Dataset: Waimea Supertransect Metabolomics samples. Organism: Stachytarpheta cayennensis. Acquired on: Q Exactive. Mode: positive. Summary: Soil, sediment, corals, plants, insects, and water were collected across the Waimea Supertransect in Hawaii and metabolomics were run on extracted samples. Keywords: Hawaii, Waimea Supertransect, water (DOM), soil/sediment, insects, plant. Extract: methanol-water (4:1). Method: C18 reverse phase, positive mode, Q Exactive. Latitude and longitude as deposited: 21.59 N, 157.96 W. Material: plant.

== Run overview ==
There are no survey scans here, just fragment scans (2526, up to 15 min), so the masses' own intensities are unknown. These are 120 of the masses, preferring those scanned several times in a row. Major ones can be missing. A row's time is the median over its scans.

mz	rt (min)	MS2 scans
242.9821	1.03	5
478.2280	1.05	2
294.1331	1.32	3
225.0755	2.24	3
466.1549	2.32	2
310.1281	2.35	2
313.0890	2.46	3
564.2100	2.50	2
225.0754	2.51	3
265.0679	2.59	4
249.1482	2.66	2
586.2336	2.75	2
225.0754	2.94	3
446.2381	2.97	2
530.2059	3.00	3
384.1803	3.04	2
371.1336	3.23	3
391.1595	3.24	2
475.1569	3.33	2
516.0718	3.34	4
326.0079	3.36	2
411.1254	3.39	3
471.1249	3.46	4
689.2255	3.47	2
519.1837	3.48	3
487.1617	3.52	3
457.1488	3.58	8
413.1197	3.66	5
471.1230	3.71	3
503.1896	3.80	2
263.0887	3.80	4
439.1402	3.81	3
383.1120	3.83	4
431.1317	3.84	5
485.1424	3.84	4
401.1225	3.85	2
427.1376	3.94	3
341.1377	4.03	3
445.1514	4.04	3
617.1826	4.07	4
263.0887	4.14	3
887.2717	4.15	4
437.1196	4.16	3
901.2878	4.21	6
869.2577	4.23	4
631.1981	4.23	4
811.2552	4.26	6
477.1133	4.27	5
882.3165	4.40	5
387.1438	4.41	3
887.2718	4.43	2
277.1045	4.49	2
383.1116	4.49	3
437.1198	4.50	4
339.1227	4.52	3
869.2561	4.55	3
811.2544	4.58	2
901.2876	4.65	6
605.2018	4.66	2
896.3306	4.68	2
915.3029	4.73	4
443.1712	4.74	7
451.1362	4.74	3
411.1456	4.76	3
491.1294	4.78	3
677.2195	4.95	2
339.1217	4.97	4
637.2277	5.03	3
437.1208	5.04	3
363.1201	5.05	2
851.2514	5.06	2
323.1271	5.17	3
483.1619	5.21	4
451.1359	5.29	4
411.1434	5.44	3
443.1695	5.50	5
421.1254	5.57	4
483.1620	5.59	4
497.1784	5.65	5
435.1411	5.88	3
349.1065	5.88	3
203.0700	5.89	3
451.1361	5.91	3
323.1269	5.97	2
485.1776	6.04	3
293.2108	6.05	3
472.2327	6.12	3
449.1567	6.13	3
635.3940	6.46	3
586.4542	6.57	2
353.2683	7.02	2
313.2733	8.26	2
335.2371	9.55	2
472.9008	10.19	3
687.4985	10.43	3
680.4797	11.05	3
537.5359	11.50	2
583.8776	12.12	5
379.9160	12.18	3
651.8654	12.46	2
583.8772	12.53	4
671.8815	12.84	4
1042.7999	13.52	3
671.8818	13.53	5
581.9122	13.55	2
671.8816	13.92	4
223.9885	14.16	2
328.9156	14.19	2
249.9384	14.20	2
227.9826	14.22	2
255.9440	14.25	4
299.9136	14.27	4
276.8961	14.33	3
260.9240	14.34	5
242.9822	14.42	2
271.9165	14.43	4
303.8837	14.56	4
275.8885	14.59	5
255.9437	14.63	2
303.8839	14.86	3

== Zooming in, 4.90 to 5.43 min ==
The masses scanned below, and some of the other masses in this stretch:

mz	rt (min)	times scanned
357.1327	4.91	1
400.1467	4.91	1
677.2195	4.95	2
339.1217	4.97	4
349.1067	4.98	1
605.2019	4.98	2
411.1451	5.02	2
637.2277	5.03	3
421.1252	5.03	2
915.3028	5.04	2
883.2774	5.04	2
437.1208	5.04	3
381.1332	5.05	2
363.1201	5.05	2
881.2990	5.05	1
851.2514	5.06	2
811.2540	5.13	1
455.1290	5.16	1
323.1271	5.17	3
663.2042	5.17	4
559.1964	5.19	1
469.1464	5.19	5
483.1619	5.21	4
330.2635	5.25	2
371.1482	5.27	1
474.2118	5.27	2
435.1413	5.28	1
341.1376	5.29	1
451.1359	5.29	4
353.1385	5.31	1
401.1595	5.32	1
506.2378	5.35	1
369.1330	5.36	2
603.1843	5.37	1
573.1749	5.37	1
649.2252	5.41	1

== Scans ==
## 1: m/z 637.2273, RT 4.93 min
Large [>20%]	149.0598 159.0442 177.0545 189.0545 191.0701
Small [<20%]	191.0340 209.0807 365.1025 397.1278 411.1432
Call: Tentative formulas, best first: C34H37O12+, score 0.77. Top candidate: [M+H]+ of C34H36O12. Under C34H37O12+: fragment formulas: 411.1432 C23H23O7+, 397.1278 C22H21O7+, 365.1025 C21H17O6+, 209.0807 C11H13O4+, 191.0701 C11H11O3+, 191.0340 C10H7O4+, 189.0545 C11H9O3+, 177.0545 C10H9O3+, 159.0442 C10H7O2+, 149.0598 C9H9O2+.

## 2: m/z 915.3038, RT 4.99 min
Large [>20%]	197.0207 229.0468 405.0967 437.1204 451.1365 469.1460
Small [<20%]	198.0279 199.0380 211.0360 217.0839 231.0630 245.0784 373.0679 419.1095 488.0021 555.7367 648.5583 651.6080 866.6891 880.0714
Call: Tentative composition C46H52NaO18+.
Peak formulas, by exact mass: 197.0207 = C10H6NaO3+; 211.0360 = C11H8NaO3+; 217.0839 = C11H14NaO3+; 229.0468 = C11H10NaO4+; 231.0630 = C11H12NaO4+; 245.0784 = C12H14NaO4+; 373.0679 = C20H14NaO6+; 405.0967 = C23H17O7+; 419.1095 = C22H20NaO7+; 437.1204 = C22H22NaO8+; 451.1365 = C23H24NaO8+; 469.1460 = C23H26NaO9+

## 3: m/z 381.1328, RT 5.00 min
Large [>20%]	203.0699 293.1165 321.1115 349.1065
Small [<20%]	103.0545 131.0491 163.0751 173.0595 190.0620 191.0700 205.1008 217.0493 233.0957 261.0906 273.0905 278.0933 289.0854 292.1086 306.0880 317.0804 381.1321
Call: The ion is C22H21O6+.
Peak formulas, by exact mass: 131.0491 = C9H7O+; 163.0751 = C10H11O2+; 173.0595 = C11H9O2+; 191.0700 = C11H11O3+; 203.0699 = C12H11O3+; 205.1008 = C16H13+; 217.0493 = C12H9O4+; 233.0957 = C17H13O+; 261.0906 = C18H13O2+; 273.0905 = C19H13O2+; 289.0854 = C19H13O3+; 293.1165 = C19H17O3+; 317.0804 = C20H13O4+; 321.1115 = C20H17O4+; 349.1065 = C21H17O5+; 381.1321 = precursor

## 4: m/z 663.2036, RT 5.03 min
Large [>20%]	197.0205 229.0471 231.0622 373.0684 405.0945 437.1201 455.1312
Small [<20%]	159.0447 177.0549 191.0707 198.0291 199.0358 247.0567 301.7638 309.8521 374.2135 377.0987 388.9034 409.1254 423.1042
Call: Likely formula C33H36O13 ([M+Na]+, ion C33H36NaO13+).
Peak formulas, by exact mass: 177.0549 = C10H9O3+; 197.0205 = C10H6NaO3+; 198.0291 = C10H7NaO3+•; 199.0358 = C10H8NaO3+; 229.0471 = C11H10NaO4+; 231.0622 = C11H12NaO4+; 373.0684 = C20H14NaO6+; 405.0945 = C21H18NaO7+; 409.1254 = C21H22NaO7+; 423.1042 = C21H20NaO8+; 437.1201 = C22H22NaO8+; 455.1312 = C22H24NaO9+

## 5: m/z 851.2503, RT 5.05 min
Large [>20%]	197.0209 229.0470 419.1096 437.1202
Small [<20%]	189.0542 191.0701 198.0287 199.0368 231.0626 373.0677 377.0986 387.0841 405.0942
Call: The ion is C44H44NaO16+. Class: Tetralins.
Peak formulas, by exact mass: 191.0701 = C11H11O3+; 197.0209 = C10H6NaO3+; 199.0368 = C10H8NaO3+; 229.0470 = C11H10NaO4+; 231.0626 = C11H12NaO4+; 373.0677 = C20H14NaO6+; 387.0841 = C21H16NaO6+; 405.0942 = C21H18NaO7+; 419.1096 = C22H20NaO7+; 437.1202 = C22H22NaO8+

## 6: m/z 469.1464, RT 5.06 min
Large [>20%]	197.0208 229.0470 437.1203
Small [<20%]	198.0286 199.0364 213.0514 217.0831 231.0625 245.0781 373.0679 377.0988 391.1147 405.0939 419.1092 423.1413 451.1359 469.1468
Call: Tentative composition C23H26NaO9+. Possibly formed in the source.
Peak formulas, by exact mass: 197.0208 = C10H6NaO3+; 198.0286 = C10H7NaO3+•; 199.0364 = C10H8NaO3+; 229.0470 = C11H10NaO4+; 231.0625 = C11H12NaO4+; 245.0781 = C12H14NaO4+; 377.0988 = C20H18NaO6+; 391.1147 = C21H20NaO6+; 437.1203 = C22H22NaO8+; 451.1359 = C23H24NaO8+; 469.1468 = precursor

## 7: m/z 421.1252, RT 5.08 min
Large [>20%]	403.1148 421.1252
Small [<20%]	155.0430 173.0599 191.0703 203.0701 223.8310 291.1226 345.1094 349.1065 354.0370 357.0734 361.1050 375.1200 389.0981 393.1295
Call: Likely formula C22H22O7 ([M+Na]+, ion C22H22NaO7+).
Peak formulas, by exact mass: 191.0703 = C11H11O3+; 203.0701 = C12H11O3+; 291.1226 = C16H19O5+; 345.1094 = C20H18NaO4+; 361.1050 = C20H18NaO5+; 375.1200 = C21H20NaO5+; 403.1148 = C22H20NaO6+; 421.1252 = precursor

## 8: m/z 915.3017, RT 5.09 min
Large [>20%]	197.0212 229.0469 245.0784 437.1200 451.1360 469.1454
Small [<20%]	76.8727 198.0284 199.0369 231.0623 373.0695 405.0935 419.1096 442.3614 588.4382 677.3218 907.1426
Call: Tentative composition C46H52NaO18+.
Peak formulas, by exact mass: 197.0212 = C10H6NaO3+; 199.0369 = C10H8NaO3+; 229.0469 = C11H10NaO4+; 231.0623 = C11H12NaO4+; 245.0784 = C12H14NaO4+; 373.0695 = C20H14NaO6+; 419.1096 = C22H20NaO7+; 437.1200 = C22H22NaO8+; 451.1360 = C23H24NaO8+; 469.1454 = C32H21O4+

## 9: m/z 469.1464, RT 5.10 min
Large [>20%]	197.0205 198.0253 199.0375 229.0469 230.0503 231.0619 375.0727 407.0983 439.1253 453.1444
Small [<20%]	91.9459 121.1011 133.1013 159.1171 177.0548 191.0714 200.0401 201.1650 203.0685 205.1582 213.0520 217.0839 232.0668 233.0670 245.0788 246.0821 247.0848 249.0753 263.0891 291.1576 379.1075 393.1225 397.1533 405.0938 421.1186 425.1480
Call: Tentative composition C23H26NaO9+. Possibly formed in the source.

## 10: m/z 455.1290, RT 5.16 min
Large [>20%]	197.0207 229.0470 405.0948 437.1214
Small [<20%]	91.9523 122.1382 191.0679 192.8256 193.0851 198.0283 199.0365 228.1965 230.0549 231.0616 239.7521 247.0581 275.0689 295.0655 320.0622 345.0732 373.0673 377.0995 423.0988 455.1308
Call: Tentative composition C22H24NaO9+.
Peak formulas, by exact mass: 191.0679 = C9H12NaO3+; 197.0207 = C10H6NaO3+; 198.0283 = C10H7NaO3+•; 199.0365 = C10H8NaO3+; 229.0470 = C11H10NaO4+; 247.0581 = C11H12NaO5+; 275.0689 = C16H12NaO3+; 377.0995 = C20H18NaO6+; 437.1214 = C22H22NaO8+; 455.1308 = precursor

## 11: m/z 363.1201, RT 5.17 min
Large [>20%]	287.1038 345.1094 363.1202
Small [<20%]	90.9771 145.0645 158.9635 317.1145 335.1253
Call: Likely formula C20H20O5 ([M+Na]+, ion C20H20NaO5+).
Peak formulas, by exact mass: 145.0645 = C10H9O+; 287.1038 = C18H16NaO2+; 317.1145 = C19H18NaO3+; 335.1253 = C19H20NaO4+; 345.1094 = C20H18NaO4+; 363.1202 = precursor

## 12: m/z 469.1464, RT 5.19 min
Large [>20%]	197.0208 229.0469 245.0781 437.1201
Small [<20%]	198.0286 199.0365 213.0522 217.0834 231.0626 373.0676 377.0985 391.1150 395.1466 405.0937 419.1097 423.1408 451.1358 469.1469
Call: Tentative composition C23H26NaO9+. Possibly formed in the source.
Peak formulas, by exact mass: 197.0208 = C10H6NaO3+; 198.0286 = C10H7NaO3+•; 199.0365 = C10H8NaO3+; 213.0522 = C11H10NaO3+; 217.0834 = C11H14NaO3+; 229.0469 = C11H10NaO4+; 231.0626 = C11H12NaO4+; 245.0781 = C12H14NaO4+; 391.1150 = C21H20NaO6+; 423.1408 = C22H24NaO7+; 437.1201 = C22H22NaO8+; 451.1358 = C23H24NaO8+; 469.1469 = precursor

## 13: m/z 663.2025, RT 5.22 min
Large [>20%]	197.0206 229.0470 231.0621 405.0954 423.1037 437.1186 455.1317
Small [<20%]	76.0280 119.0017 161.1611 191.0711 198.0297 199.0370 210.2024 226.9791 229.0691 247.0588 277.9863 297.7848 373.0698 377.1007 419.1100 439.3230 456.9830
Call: Likely formula C33H36O13 ([M+Na]+, ion C33H36NaO13+).
Peak formulas, by exact mass: 191.0711 = C11H11O3+; 197.0206 = C10H6NaO3+; 198.0297 = C10H7NaO3+•; 199.0370 = C10H8NaO3+; 229.0470 = C11H10NaO4+; 229.0691 = C8H14NaO6+; 231.0621 = C11H12NaO4+; 247.0588 = C11H12NaO5+; 373.0698 = C20H14NaO6+; 377.1007 = C20H18NaO6+; 405.0954 = C21H18NaO7+; 419.1100 = C22H20NaO7+; 455.1317 = C22H24NaO9+

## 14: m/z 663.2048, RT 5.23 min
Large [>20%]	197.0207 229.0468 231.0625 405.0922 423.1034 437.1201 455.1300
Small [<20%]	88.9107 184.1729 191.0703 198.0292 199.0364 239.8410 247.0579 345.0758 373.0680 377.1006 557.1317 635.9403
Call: Likely formula C33H36O13 ([M+Na]+, ion C33H36NaO13+).
Peak formulas, by exact mass: 191.0703 = C11H11O3+; 197.0207 = C10H6NaO3+; 198.0292 = C10H7NaO3+•; 199.0364 = C10H8NaO3+; 229.0468 = C11H10NaO4+; 231.0625 = C11H12NaO4+; 247.0579 = C11H12NaO5+; 345.0758 = C21H13O5+; 373.0680 = C20H14NaO6+; 377.1006 = C20H18NaO6+; 437.1201 = C22H22NaO8+

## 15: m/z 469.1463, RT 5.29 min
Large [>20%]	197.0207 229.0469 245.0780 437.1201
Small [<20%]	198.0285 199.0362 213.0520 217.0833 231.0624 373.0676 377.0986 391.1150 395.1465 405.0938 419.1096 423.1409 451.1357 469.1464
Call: Tentative composition C23H26NaO9+. This ion alone may not settle the call.
Peak formulas, by exact mass: 197.0207 = C10H6NaO3+; 198.0285 = C10H7NaO3+•; 199.0362 = C10H8NaO3+; 213.0520 = C11H10NaO3+; 217.0833 = C11H14NaO3+; 229.0469 = C11H10NaO4+; 231.0624 = C11H12NaO4+; 245.0780 = C12H14NaO4+; 391.1150 = C21H20NaO6+; 437.1201 = C22H22NaO8+; 451.1357 = C23H24NaO8+; 469.1464 = precursor

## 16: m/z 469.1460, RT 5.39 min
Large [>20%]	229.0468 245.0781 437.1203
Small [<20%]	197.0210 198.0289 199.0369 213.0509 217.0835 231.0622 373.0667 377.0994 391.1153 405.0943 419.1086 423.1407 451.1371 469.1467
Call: Tentative composition C23H26NaO9+. This ion alone may not settle the call.
Peak formulas, by exact mass: 197.0210 = C10H6NaO3+; 198.0289 = C10H7NaO3+•; 199.0369 = C10H8NaO3+; 217.0835 = C11H14NaO3+; 229.0468 = C11H10NaO4+; 231.0622 = C11H12NaO4+; 245.0781 = C12H14NaO4+; 377.0994 = C20H18NaO6+; 391.1153 = C21H20NaO6+; 423.1407 = C22H24NaO7+; 437.1203 = C22H22NaO8+; 451.1371 = C23H24NaO8+; 469.1467 = precursor

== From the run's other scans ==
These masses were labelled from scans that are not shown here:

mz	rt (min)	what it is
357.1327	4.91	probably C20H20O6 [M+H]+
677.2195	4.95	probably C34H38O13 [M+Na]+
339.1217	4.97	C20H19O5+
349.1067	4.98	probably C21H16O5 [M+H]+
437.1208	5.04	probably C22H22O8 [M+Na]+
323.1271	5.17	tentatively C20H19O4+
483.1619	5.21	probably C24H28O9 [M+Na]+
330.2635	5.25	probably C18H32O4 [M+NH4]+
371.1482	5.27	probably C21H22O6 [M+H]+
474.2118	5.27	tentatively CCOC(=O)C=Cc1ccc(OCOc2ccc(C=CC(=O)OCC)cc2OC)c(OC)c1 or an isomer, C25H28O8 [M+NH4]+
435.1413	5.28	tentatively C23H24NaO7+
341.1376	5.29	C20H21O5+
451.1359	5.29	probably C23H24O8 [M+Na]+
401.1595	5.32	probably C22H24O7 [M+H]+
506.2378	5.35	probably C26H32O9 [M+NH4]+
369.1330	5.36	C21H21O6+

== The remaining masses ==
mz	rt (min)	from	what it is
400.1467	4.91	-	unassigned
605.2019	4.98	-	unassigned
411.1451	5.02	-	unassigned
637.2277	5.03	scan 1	unassigned
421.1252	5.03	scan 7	probably C22H22O7 [M+Na]+
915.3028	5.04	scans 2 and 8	tentatively C46H52NaO18+
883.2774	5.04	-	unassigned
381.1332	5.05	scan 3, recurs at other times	C22H21O6+ (perhaps background, or a peak's tail)
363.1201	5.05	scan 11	probably C20H20O5 [M+Na]+
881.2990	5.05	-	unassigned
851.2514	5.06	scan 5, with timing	probably [2M+Na]+ of the molecule that gives 437.1208 (C22H22O8)
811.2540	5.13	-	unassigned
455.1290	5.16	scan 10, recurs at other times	tentatively C22H24NaO9+ (perhaps background, or a peak's tail)
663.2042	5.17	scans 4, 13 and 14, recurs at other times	probably C33H36O13 [M+Na]+ (perhaps background, or a peak's tail)
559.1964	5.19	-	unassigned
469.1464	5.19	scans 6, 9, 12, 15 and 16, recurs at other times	tentatively C23H26NaO9+ (perhaps background, or a peak's tail)
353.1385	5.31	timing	probably [M+H-H2O]+ of the molecule that gives 371.1482 (C21H22O6)
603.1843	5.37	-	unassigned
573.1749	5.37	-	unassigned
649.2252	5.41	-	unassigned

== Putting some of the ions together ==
- At 5.04 min, 2 masses probably come from one molecule, C22H22O8: 437.1208 [M+Na]+ and 851.2514 [2M+Na]+.
- At 5.27 min, 2 masses probably come from one molecule, C21H22O6: 371.1482 [M+H]+ and 353.1385 [M+H-H2O]+.